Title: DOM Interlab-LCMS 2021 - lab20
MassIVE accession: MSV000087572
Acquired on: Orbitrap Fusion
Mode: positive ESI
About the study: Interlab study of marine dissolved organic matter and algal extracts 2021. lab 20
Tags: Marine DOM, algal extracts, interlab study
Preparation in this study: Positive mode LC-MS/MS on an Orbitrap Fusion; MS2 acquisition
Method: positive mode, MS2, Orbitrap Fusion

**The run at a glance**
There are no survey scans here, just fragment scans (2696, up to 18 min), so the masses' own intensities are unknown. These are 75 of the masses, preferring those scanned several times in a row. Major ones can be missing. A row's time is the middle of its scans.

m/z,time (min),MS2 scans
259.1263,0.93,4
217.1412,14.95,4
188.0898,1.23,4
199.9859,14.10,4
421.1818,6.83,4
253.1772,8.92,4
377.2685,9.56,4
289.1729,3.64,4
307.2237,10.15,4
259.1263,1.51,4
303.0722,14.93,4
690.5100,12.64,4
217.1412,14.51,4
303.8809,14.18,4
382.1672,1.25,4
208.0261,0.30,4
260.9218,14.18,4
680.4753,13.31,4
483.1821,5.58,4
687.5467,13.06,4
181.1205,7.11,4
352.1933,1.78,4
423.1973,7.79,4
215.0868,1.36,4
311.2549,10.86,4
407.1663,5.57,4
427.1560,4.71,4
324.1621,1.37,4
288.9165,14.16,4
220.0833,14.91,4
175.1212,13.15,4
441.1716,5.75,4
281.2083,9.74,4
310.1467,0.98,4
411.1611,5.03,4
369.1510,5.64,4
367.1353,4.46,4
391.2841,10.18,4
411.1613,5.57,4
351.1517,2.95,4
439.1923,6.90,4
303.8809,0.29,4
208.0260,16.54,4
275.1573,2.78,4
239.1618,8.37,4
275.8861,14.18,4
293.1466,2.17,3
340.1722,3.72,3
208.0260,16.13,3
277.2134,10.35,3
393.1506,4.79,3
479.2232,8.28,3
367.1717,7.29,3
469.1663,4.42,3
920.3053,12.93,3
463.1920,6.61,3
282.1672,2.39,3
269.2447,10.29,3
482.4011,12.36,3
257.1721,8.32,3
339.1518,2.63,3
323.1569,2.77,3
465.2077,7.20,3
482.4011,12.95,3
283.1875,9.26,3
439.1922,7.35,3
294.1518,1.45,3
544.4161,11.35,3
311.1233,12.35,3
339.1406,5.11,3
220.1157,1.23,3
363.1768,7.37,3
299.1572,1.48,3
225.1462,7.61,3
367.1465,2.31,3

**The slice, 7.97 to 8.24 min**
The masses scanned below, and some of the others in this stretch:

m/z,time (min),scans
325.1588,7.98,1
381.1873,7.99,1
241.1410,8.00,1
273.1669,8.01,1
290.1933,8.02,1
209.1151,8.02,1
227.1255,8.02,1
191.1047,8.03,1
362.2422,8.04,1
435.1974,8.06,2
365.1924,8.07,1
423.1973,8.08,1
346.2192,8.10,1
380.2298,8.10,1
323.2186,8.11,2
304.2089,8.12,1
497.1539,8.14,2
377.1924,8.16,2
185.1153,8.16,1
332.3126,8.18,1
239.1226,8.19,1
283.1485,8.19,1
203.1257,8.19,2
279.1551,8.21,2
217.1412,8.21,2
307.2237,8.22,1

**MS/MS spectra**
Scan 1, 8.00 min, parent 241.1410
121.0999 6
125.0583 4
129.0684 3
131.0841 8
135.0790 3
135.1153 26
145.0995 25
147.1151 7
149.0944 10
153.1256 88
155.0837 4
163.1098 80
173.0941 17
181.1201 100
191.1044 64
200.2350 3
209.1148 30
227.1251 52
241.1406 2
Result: Composition C13H21O4+; not identified further. Confidence 1.00.
Fragment ions:
  m/z 121.0999 C9H13+ (C4H8O4 lost)
  m/z 125.0583 C7H9O2+ (C6H12O2 lost)
  m/z 131.0841 C10H11+
  m/z 135.1153 C10H15+ (C3H6O4 lost)
  m/z 145.0995 C11H13+
  m/z 147.1151 C11H15+ (C2H6O4 lost)
  m/z 149.0944 C10H13O+ (C3H8O3 lost)
  m/z 153.1256 C10H17O+ (C3H4O3 lost)
  m/z 163.1098 C11H15O+ (C2H6O3 lost)
  m/z 173.0941 C12H13O+
  m/z 181.1201 C11H17O2+ (C2H4O2 lost)
  m/z 191.1044 C12H15O2+
  m/z 209.1148 C12H17O3+ (CH4O lost)
  m/z 227.1251 C12H19O4+ (CH2 lost)
  m/z 241.1406 C13H21O4+ precursor

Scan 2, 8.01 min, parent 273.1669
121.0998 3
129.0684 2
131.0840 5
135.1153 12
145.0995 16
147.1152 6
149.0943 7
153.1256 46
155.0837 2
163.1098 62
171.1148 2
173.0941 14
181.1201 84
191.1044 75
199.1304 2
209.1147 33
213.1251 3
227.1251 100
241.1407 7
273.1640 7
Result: C14H25O5+; most likely C14H24O5 as [M+H]+. No structure assigned. Confidence 0.97.
Fragment ions:
  m/z 131.0840 C10H11+
  m/z 135.1153 C10H15+ (C4H10O5 lost)
  m/z 145.0995 C11H13+
  m/z 147.1152 C11H15+
  m/z 149.0943 C10H13O+
  m/z 153.1256 C10H17O+ (C4H8O4 lost)
  m/z 163.1098 C11H15O+
  m/z 173.0941 C12H13O+
  m/z 181.1201 C11H17O2+ (C3H8O3 lost)
  m/z 191.1044 C12H15O2+
  m/z 209.1147 C12H17O3+
  m/z 227.1251 C12H19O4+ (C2H6O lost)
  m/z 241.1407 C13H21O4+ (CH4O lost)
  m/z 273.1640 C14H25O5+ precursor

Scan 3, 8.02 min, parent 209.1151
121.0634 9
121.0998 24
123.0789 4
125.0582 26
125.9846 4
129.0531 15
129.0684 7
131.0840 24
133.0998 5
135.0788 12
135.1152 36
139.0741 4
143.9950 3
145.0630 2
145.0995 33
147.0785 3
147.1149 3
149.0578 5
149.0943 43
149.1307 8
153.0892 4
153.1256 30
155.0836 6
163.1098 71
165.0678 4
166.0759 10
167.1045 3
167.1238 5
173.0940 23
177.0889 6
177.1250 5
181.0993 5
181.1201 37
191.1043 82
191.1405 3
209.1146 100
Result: Composition C12H17O3+; not identified further. Confidence 0.99.
Fragment ions:
  m/z 121.0634 C8H9O+ (C4H8O2 lost)
  m/z 121.0998 C9H13+ (C3H4O3 lost)
  m/z 123.0789 C8H11O+ (C4H6O2 lost)
  m/z 125.0582 C7H9O2+ (C5H8O lost)
  m/z 129.0531 C6H9O3+ (C6H8 lost)
  m/z 129.0684 C10H9+
  m/z 131.0840 C10H11+ (C2H6O3 lost)
  m/z 133.0998 C10H13+ (C2H4O3 lost)
  m/z 135.0788 C9H11O+ (C3H6O2 lost)
  m/z 135.1152 C10H15+ (C2H2O3 lost)
  m/z 139.0741 C8H11O2+ (C4H6O lost)
  m/z 145.0995 C11H13+ (CH2O2 + H2O lost)
  m/z 149.0578 C9H9O2+ (C3H8O lost)
  m/z 149.0943 C10H13O+ (C2H4O2 lost)
  m/z 153.0892 C9H13O2+ (C3H4O lost)
  m/z 153.1256 C10H17O+ (C2O2 lost)
  m/z 155.0836 C12H11+ (3 H2O lost)
  m/z 163.1098 C11H15O+ (CH2O2 lost)
  m/z 173.0940 C12H13O+ (2 H2O lost)
  m/z 177.0889 C11H13O2+ (CH4O lost)
  m/z 181.1201 C11H17O2+ (CO lost)
  m/z 191.1043 C12H15O2+ (H2O lost)
  m/z 209.1146 C12H17O3+ precursor

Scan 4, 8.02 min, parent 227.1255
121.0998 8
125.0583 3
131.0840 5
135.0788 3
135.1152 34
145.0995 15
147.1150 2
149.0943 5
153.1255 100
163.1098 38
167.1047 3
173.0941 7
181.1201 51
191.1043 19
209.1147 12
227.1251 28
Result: Composition C12H19O4+; not identified further. Confidence 1.00.
Fragment ions:
  m/z 121.0998 C9H13+ (C3H6O4 lost)
  m/z 131.0840 C10H11+
  m/z 135.1152 C10H15+ (C2H4O4 lost)
  m/z 145.0995 C11H13+
  m/z 149.0943 C10H13O+ (C2H6O3 lost)
  m/z 153.1255 C10H17O+ (C2H2O3 lost)
  m/z 163.1098 C11H15O+ (CH2O2 + H2O lost)
  m/z 173.0941 C12H13O+ (3 H2O lost)
  m/z 181.1201 C11H17O2+ (CH2O2 lost)
  m/z 191.1043 C12H15O2+ (2 H2O lost)
  m/z 209.1147 C12H17O3+ (H2O lost)
  m/z 227.1251 C12H19O4+ precursor

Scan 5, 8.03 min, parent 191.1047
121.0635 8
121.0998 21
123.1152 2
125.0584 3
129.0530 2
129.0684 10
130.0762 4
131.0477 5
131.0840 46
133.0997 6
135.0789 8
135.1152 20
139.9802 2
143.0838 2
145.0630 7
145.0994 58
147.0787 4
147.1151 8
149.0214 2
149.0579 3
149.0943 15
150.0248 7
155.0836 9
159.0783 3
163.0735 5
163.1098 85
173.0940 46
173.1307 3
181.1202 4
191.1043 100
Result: Composition C12H15O2+; not identified further. Confidence 1.00.
Fragment ions:
  m/z 121.0635 C8H9O+ (C4H6O lost)
  m/z 121.0998 C9H13+ (C3H2O2 lost)
  m/z 129.0684 C10H9+ (C2H6O2 lost)
  m/z 131.0477 C9H7O+ (C3H8O lost)
  m/z 131.0840 C10H11+ (C2H4O2 lost)
  m/z 133.0997 C10H13+ (C2H2O2 lost)
  m/z 135.0789 C9H11O+ (C3H4O lost)
  m/z 135.1152 C10H15+ (C2O2 lost)
  m/z 145.0630 C10H9O+ (C2H6O lost)
  m/z 145.0994 C11H13+ (CH2O2 lost)
  m/z 147.0787 C10H11O+ (C2H4O lost)
  m/z 147.1151 C11H15+ (CO2 lost)
  m/z 149.0943 C10H13O+ (C2H2O lost)
  m/z 155.0836 C12H11+ (2 H2O lost)
  m/z 163.0735 C10H11O2+ (C2H4 lost)
  m/z 163.1098 C11H15O+ (CO lost)
  m/z 173.0940 C12H13O+ (H2O lost)
  m/z 191.1043 C12H15O2+ precursor

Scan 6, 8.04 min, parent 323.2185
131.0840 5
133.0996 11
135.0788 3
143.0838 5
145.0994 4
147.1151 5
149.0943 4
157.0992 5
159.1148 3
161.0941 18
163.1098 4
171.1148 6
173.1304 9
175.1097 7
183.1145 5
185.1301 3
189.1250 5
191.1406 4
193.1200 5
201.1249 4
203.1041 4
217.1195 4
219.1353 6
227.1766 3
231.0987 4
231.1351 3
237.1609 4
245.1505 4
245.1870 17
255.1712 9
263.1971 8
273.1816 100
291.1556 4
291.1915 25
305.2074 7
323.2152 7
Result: Composition C19H31O4+; not identified further. Confidence 0.99.
Fragment ions:
  m/z 131.0840 C10H11+ (C9H20O4 lost)
  m/z 133.0996 C10H13+ (C9H18O4 lost)
  m/z 143.0838 C11H11+
  m/z 145.0994 C11H13+ (C8H18O4 lost)
  m/z 147.1151 C11H15+ (C8H16O4 lost)
  m/z 157.0992 C12H13+
  m/z 161.0941 C11H13O+ (C8H18O3 lost)
  m/z 171.1148 C13H15+
  m/z 173.1304 C13H17+ (C6H14O4 lost)
  m/z 175.1097 C12H15O+ (C7H16O3 lost)
  m/z 189.1250 C13H17O+ (C6H14O3 lost)
  m/z 193.1200 C12H17O2+ (C7H14O2 lost)
  m/z 219.1353 C14H19O2+ (C5H12O2 lost)
  m/z 245.1870 C17H25O+ (C2H6O3 lost)
  m/z 255.1712 C18H23O+
  m/z 263.1971 C17H27O2+ (C2H4O2 lost)
  m/z 273.1816 C18H25O2+
  m/z 291.1915 C18H27O3+ (CH4O lost)
  m/z 305.2074 C19H29O3+ (H2O lost)
  m/z 323.2152 C19H31O4+ precursor

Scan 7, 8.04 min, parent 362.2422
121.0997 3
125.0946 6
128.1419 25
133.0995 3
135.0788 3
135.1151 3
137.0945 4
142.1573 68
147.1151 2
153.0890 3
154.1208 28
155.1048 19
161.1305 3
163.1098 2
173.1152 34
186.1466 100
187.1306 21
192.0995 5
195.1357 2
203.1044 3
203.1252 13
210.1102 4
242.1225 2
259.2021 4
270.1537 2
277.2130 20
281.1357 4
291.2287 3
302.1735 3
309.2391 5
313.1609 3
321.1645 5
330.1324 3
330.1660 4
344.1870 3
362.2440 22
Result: Low-mass fragments fit 173.1152 C9H17O3+, 155.1048 C9H15O2+, 154.1208 C9H16NO+, 142.1573 C9H20N+, 128.1419 C8H18N+, 125.0946 C8H13O+. Ranked ion formulas (unconfirmed): C18H37NO4P+ 0.09.

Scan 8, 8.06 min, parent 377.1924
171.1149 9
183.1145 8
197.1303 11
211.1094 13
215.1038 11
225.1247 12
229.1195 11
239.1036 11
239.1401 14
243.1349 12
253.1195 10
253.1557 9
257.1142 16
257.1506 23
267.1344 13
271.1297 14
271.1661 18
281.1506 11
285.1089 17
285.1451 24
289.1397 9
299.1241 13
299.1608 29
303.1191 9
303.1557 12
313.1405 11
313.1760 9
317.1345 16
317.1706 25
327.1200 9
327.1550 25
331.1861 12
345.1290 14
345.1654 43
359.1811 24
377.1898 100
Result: Composition C21H29O6+; not identified further. Confidence 1.00.
Fragment ions:
  m/z 171.1149 C13H15+
  m/z 183.1145 C14H15+ (C7H14O6 lost)
  m/z 197.1303 C15H17+ (C6H12O6 lost)
  m/z 211.1094 C15H15O+ (C6H14O5 lost)
  m/z 215.1038 C14H15O2+ (C7H14O4 lost)
  m/z 225.1247 C16H17O+ (C5H12O5 lost)
  m/z 229.1195 C15H17O2+ (C6H12O4 lost)
  m/z 239.1401 C17H19O+ (C4H10O5 lost)
  m/z 243.1349 C16H19O2+ (C5H10O4 lost)
  m/z 253.1557 C18H21O+ (C3H8O5 lost)
  m/z 257.1142 C16H17O3+ (C5H12O3 lost)
  m/z 257.1506 C17H21O2+ (C4H8O4 lost)
  m/z 267.1344 C18H19O2+
  m/z 271.1297 C17H19O3+ (C4H10O3 lost)
  m/z 271.1661 C18H23O2+ (C3H6O4 lost)
  m/z 281.1506 C19H21O2+
  m/z 285.1451 C18H21O3+ (C3H8O3 lost)
  m/z 289.1397 C17H21O4+ (C4H8O2 lost)
  m/z 299.1241 C18H19O4+
  m/z 299.1608 C19H23O3+ (C2H6O3 lost)
  m/z 303.1191 C17H19O5+ (C4H10O lost)
  m/z 303.1557 C18H23O4+ (C3H6O2 lost)
  m/z 313.1405 C19H21O4+
  m/z 313.1760 C20H25O3+ (CH2O2 + H2O lost)
  m/z 317.1345 C18H21O5+ (C3H8O lost)
  m/z 317.1706 C19H25O4+ (C2H4O2 lost)
  m/z 327.1550 C20H23O4+
  m/z 331.1861 C20H27O4+ (CH2O2 lost)
  m/z 345.1654 C20H25O5+ (CH4O lost)
  m/z 359.1811 C21H27O5+ (H2O lost)
  m/z 377.1898 C21H29O6+ precursor

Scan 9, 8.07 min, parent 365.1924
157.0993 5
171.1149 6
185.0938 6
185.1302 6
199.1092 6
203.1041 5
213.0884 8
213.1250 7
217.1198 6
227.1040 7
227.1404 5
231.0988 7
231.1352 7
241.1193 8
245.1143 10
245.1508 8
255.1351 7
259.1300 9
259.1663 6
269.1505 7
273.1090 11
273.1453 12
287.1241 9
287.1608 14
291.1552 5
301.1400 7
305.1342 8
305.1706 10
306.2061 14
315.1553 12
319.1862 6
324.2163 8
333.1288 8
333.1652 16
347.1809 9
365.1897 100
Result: Composition C20H29O6+; not identified further. Confidence 0.99.
Fragment ions:
  m/z 157.0993 C12H13+
  m/z 171.1149 C13H15+ (C7H14O6 lost)
  m/z 185.0938 C13H13O+ (C7H16O5 lost)
  m/z 185.1302 C14H17+ (C6H12O6 lost)
  m/z 199.1092 C14H15O+ (C6H14O5 lost)
  m/z 203.1041 C13H15O2+ (C7H14O4 lost)
  m/z 213.1250 C15H17O+ (C5H12O5 lost)
  m/z 217.1198 C14H17O2+ (C6H12O4 lost)
  m/z 227.1404 C16H19O+ (C4H10O5 lost)
  m/z 231.0988 C14H15O3+ (C6H14O3 lost)
  m/z 231.1352 C15H19O2+ (C5H10O4 lost)
  m/z 245.1143 C15H17O3+ (C5H12O3 lost)
  m/z 245.1508 C16H21O2+ (C4H8O4 lost)
  m/z 255.1351 C17H19O2+
  m/z 259.1300 C16H19O3+ (C4H10O3 lost)
  m/z 259.1663 C17H23O2+ (C3H6O4 lost)
  m/z 269.1505 C18H21O2+
  m/z 273.1453 C17H21O3+ (C3H8O3 lost)
  m/z 287.1241 C17H19O4+
  m/z 287.1608 C18H23O3+ (C2H6O3 lost)
  m/z 291.1552 C17H23O4+ (C3H6O2 lost)
  m/z 301.1400 C18H21O4+
  m/z 305.1342 C17H21O5+ (C3H8O lost)
  m/z 305.1706 C18H25O4+ (C2H4O2 lost)
  m/z 315.1553 C19H23O4+
  m/z 319.1862 C19H27O4+ (CH2O2 lost)
  m/z 333.1652 C19H25O5+ (CH4O lost)
  m/z 347.1809 C20H27O5+ (H2O lost)
  m/z 365.1897 C20H29O6+ precursor

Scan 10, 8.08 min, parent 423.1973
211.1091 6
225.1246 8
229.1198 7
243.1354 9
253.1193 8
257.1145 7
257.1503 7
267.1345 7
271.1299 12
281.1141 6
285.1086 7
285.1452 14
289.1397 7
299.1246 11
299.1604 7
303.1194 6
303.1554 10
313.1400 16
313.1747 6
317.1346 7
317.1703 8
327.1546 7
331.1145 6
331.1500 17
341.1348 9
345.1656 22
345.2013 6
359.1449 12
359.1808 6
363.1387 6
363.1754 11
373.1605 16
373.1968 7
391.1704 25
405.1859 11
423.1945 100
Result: C22H31O8+; most likely C22H30O8 as [M+H]+. No structure assigned. Confidence 0.90.
Fragment ions:
  m/z 211.1091 C15H15O+
  m/z 225.1246 C16H17O+ (C6H14O7 lost)
  m/z 229.1198 C15H17O2+ (C7H14O6 lost)
  m/z 243.1354 C16H19O2+ (C6H12O6 lost)
  m/z 257.1145 C16H17O3+ (C6H14O5 lost)
  m/z 257.1503 C17H21O2+ (C5H10O6 lost)
  m/z 271.1299 C17H19O3+ (C5H12O5 lost)
  m/z 285.1452 C18H21O3+ (C4H10O5 lost)
  m/z 289.1397 C17H21O4+ (C5H10O4 lost)
  m/z 299.1604 C19H23O3+ (C3H8O5 lost)
  m/z 303.1194 C17H19O5+ (C5H12O3 lost)
  m/z 303.1554 C18H23O4+ (C4H8O4 lost)
  m/z 313.1400 C19H21O4+
  m/z 317.1346 C18H21O5+ (C4H10O3 lost)
  m/z 317.1703 C19H25O4+ (C3H6O4 lost)
  m/z 327.1546 C20H23O4+
  m/z 331.1500 C19H23O5+ (C3H8O3 lost)
  m/z 341.1348 C20H21O5+
  m/z 345.1656 C20H25O5+ (C2H6O3 lost)
  m/z 345.2013 C21H29O4+ (CH2O4 lost)
  m/z 359.1449 C20H23O6+
  m/z 359.1808 C21H27O5+ (CH2O2 + H2O lost)
  m/z 363.1387 C19H23O7+ (C3H8O lost)
  m/z 363.1754 C20H27O6+ (C2H4O2 lost)
  m/z 373.1605 C21H25O6+
  m/z 391.1704 C21H27O7+ (CH4O lost)
  m/z 405.1859 C22H29O7+ (H2O lost)
  m/z 423.1945 C22H31O8+ precursor

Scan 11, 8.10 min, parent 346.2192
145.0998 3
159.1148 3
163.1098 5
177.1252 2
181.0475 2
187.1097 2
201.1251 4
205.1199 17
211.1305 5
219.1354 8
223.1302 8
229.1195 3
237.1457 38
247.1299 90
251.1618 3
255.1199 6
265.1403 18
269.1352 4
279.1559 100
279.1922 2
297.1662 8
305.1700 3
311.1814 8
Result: C17H32NO6+; most likely C17H28O6 as [M+NH4]+. No structure assigned. Confidence 0.98.
Fragment ions:
  m/z 163.1098 C11H15O+
  m/z 211.1305 C12H19O3+ (C5H13NO3 lost)
  m/z 219.1354 C14H19O2+
  m/z 237.1457 C14H21O3+
  m/z 247.1299 C15H19O3+
  m/z 265.1403 C15H21O4+
  m/z 279.1559 C16H23O4+
  m/z 297.1662 C16H25O5+
  m/z 311.1814 C17H27O5+ (H2O + NH3 lost)

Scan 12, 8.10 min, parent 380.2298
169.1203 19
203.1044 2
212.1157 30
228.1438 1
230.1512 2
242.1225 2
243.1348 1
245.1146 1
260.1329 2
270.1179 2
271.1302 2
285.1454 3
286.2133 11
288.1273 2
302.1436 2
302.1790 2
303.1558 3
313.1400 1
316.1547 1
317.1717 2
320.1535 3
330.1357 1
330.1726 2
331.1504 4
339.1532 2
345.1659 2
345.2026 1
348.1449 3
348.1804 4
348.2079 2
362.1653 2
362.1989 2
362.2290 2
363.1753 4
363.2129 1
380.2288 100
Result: Tentative composition C23H30N3O2+. Confidence 0.66.
Fragment ions:
  m/z 169.1203 C10H17O2+
  m/z 203.1044 C13H15O2+ (C10H15N3 lost)
  m/z 212.1157 C13H14N3+ (C10H16O2 lost)
  m/z 230.1512 C15H20NO+ (C8H10N2O lost)
  m/z 243.1348 C16H19O2+ (C7H11N3 lost)
  m/z 286.2133 C19H28NO+ (C4H2N2O lost)
  m/z 380.2288 C23H30N3O2+ precursor

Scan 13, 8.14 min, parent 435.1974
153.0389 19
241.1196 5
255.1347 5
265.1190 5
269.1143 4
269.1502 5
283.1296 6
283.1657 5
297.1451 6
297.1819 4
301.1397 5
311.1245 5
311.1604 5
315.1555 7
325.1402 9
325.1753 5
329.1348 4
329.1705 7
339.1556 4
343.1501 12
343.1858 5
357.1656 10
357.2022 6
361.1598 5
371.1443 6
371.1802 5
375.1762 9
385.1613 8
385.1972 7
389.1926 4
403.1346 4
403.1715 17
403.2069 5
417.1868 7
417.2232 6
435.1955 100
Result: C23H31O8+; most likely C23H30O8 as [M+H]+. No structure assigned. Confidence 0.85.
Fragment ions:
  m/z 241.1196 C16H17O2+ (C7H14O6 lost)
  m/z 255.1347 C17H19O2+ (C6H12O6 lost)
  m/z 269.1143 C17H17O3+ (C6H14O5 lost)
  m/z 269.1502 C18H21O2+ (C5H10O6 lost)
  m/z 283.1296 C18H19O3+ (C5H12O5 lost)
  m/z 283.1657 C19H23O2+ (C4H8O6 lost)
  m/z 297.1451 C19H21O3+ (C4H10O5 lost)
  m/z 297.1819 C20H25O2+ (C3H6O6 lost)
  m/z 301.1397 C18H21O4+ (C5H10O4 lost)
  m/z 311.1604 C20H23O3+ (C3H8O5 lost)
  m/z 315.1555 C19H23O4+ (C4H8O4 lost)
  m/z 325.1402 C20H21O4+
  m/z 325.1753 C21H25O3+ (C2H6O5 lost)
  m/z 329.1348 C19H21O5+ (C4H10O3 lost)
  m/z 329.1705 C20H25O4+ (C3H6O4 lost)
  m/z 339.1556 C21H23O4+
  m/z 343.1501 C20H23O5+ (C3H8O3 lost)
  m/z 343.1858 C21H27O4+ (C2H4O4 lost)
  m/z 357.1656 C21H25O5+ (C2H6O3 lost)
  m/z 357.2022 C22H29O4+ (CH2O4 lost)
  m/z 361.1598 C20H25O6+ (C3H6O2 lost)
  m/z 371.1443 C21H23O6+
  m/z 371.1802 C22H27O5+ (CH2O2 + H2O lost)
  m/z 375.1762 C21H27O6+ (C2H4O2 lost)
  m/z 403.1715 C22H27O7+ (CH4O lost)
  m/z 417.1868 C23H29O7+ (H2O lost)
  m/z 435.1955 C23H31O8+ precursor

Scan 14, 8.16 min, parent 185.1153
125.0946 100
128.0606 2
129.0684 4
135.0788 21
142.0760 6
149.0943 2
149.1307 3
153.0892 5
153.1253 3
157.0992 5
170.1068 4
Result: Composition C10H17O3+; not identified further. Confidence 0.98.
Fragment ions:
  m/z 125.0946 C8H13O+ (C2H4O2 lost)
  m/z 135.0788 C9H11O+
  m/z 153.0892 C9H13O2+ (CH4O lost)

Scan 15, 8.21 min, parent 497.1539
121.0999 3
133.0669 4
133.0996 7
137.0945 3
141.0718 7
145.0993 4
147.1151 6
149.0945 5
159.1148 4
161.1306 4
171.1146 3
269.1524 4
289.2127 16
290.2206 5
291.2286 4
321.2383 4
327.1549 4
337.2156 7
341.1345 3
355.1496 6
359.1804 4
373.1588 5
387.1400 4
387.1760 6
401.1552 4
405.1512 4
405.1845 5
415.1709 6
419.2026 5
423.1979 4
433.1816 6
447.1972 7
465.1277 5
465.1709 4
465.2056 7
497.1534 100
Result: Neutral losses: CH4O to 465.1277. Low-mass fragments fit 171.1146 C13H15+, 161.1306 C12H17+, 159.1148 C12H15+, 149.0945 C10H13O+, 147.1151 C11H15+, 145.0993 C11H13+, 137.0945 C9H13O+, 133.0996 C10H13+, 121.0999 C9H13+.

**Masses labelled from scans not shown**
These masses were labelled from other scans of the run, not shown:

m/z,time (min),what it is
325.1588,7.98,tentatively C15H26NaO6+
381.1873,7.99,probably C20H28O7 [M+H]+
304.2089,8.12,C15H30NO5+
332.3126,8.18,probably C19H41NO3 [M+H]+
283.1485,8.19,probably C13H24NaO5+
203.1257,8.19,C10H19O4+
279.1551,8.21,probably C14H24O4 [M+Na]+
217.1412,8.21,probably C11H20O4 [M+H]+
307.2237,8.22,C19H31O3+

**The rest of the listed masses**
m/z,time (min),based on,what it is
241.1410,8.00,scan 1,C13H21O4+
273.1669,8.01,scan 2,probably C14H24O5 [M+H]+
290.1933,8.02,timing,probably [M+NH4]+ of the molecule that gives 273.1669 (C14H24O5)
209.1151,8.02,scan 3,C12H17O3+
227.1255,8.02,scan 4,C12H19O4+
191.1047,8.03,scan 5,C12H15O2+
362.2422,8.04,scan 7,unassigned
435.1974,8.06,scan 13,probably C23H30O8 [M+H]+
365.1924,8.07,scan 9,C20H29O6+
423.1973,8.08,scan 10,probably C22H30O8 [M+H]+
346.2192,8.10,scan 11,probably C17H28O6 [M+NH4]+
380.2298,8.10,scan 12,tentatively C23H30N3O2+
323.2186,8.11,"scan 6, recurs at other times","C19H31O4+ (perhaps background, or a peak's tail)"
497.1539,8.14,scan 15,unassigned
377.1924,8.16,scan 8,C21H29O6+
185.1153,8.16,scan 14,C10H17O3+
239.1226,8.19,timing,probably [M+Na]+ of the molecule that gives 217.1412 (C11H20O4)

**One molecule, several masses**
- At 8.01 min, 2 masses probably come from one molecule, C14H24O5: 273.1669 [M+H]+ and 290.1933 [M+NH4]+.
- At 8.21 min, 2 masses probably come from one molecule, C11H20O4: 217.1412 [M+H]+ and 239.1226 [M+Na]+.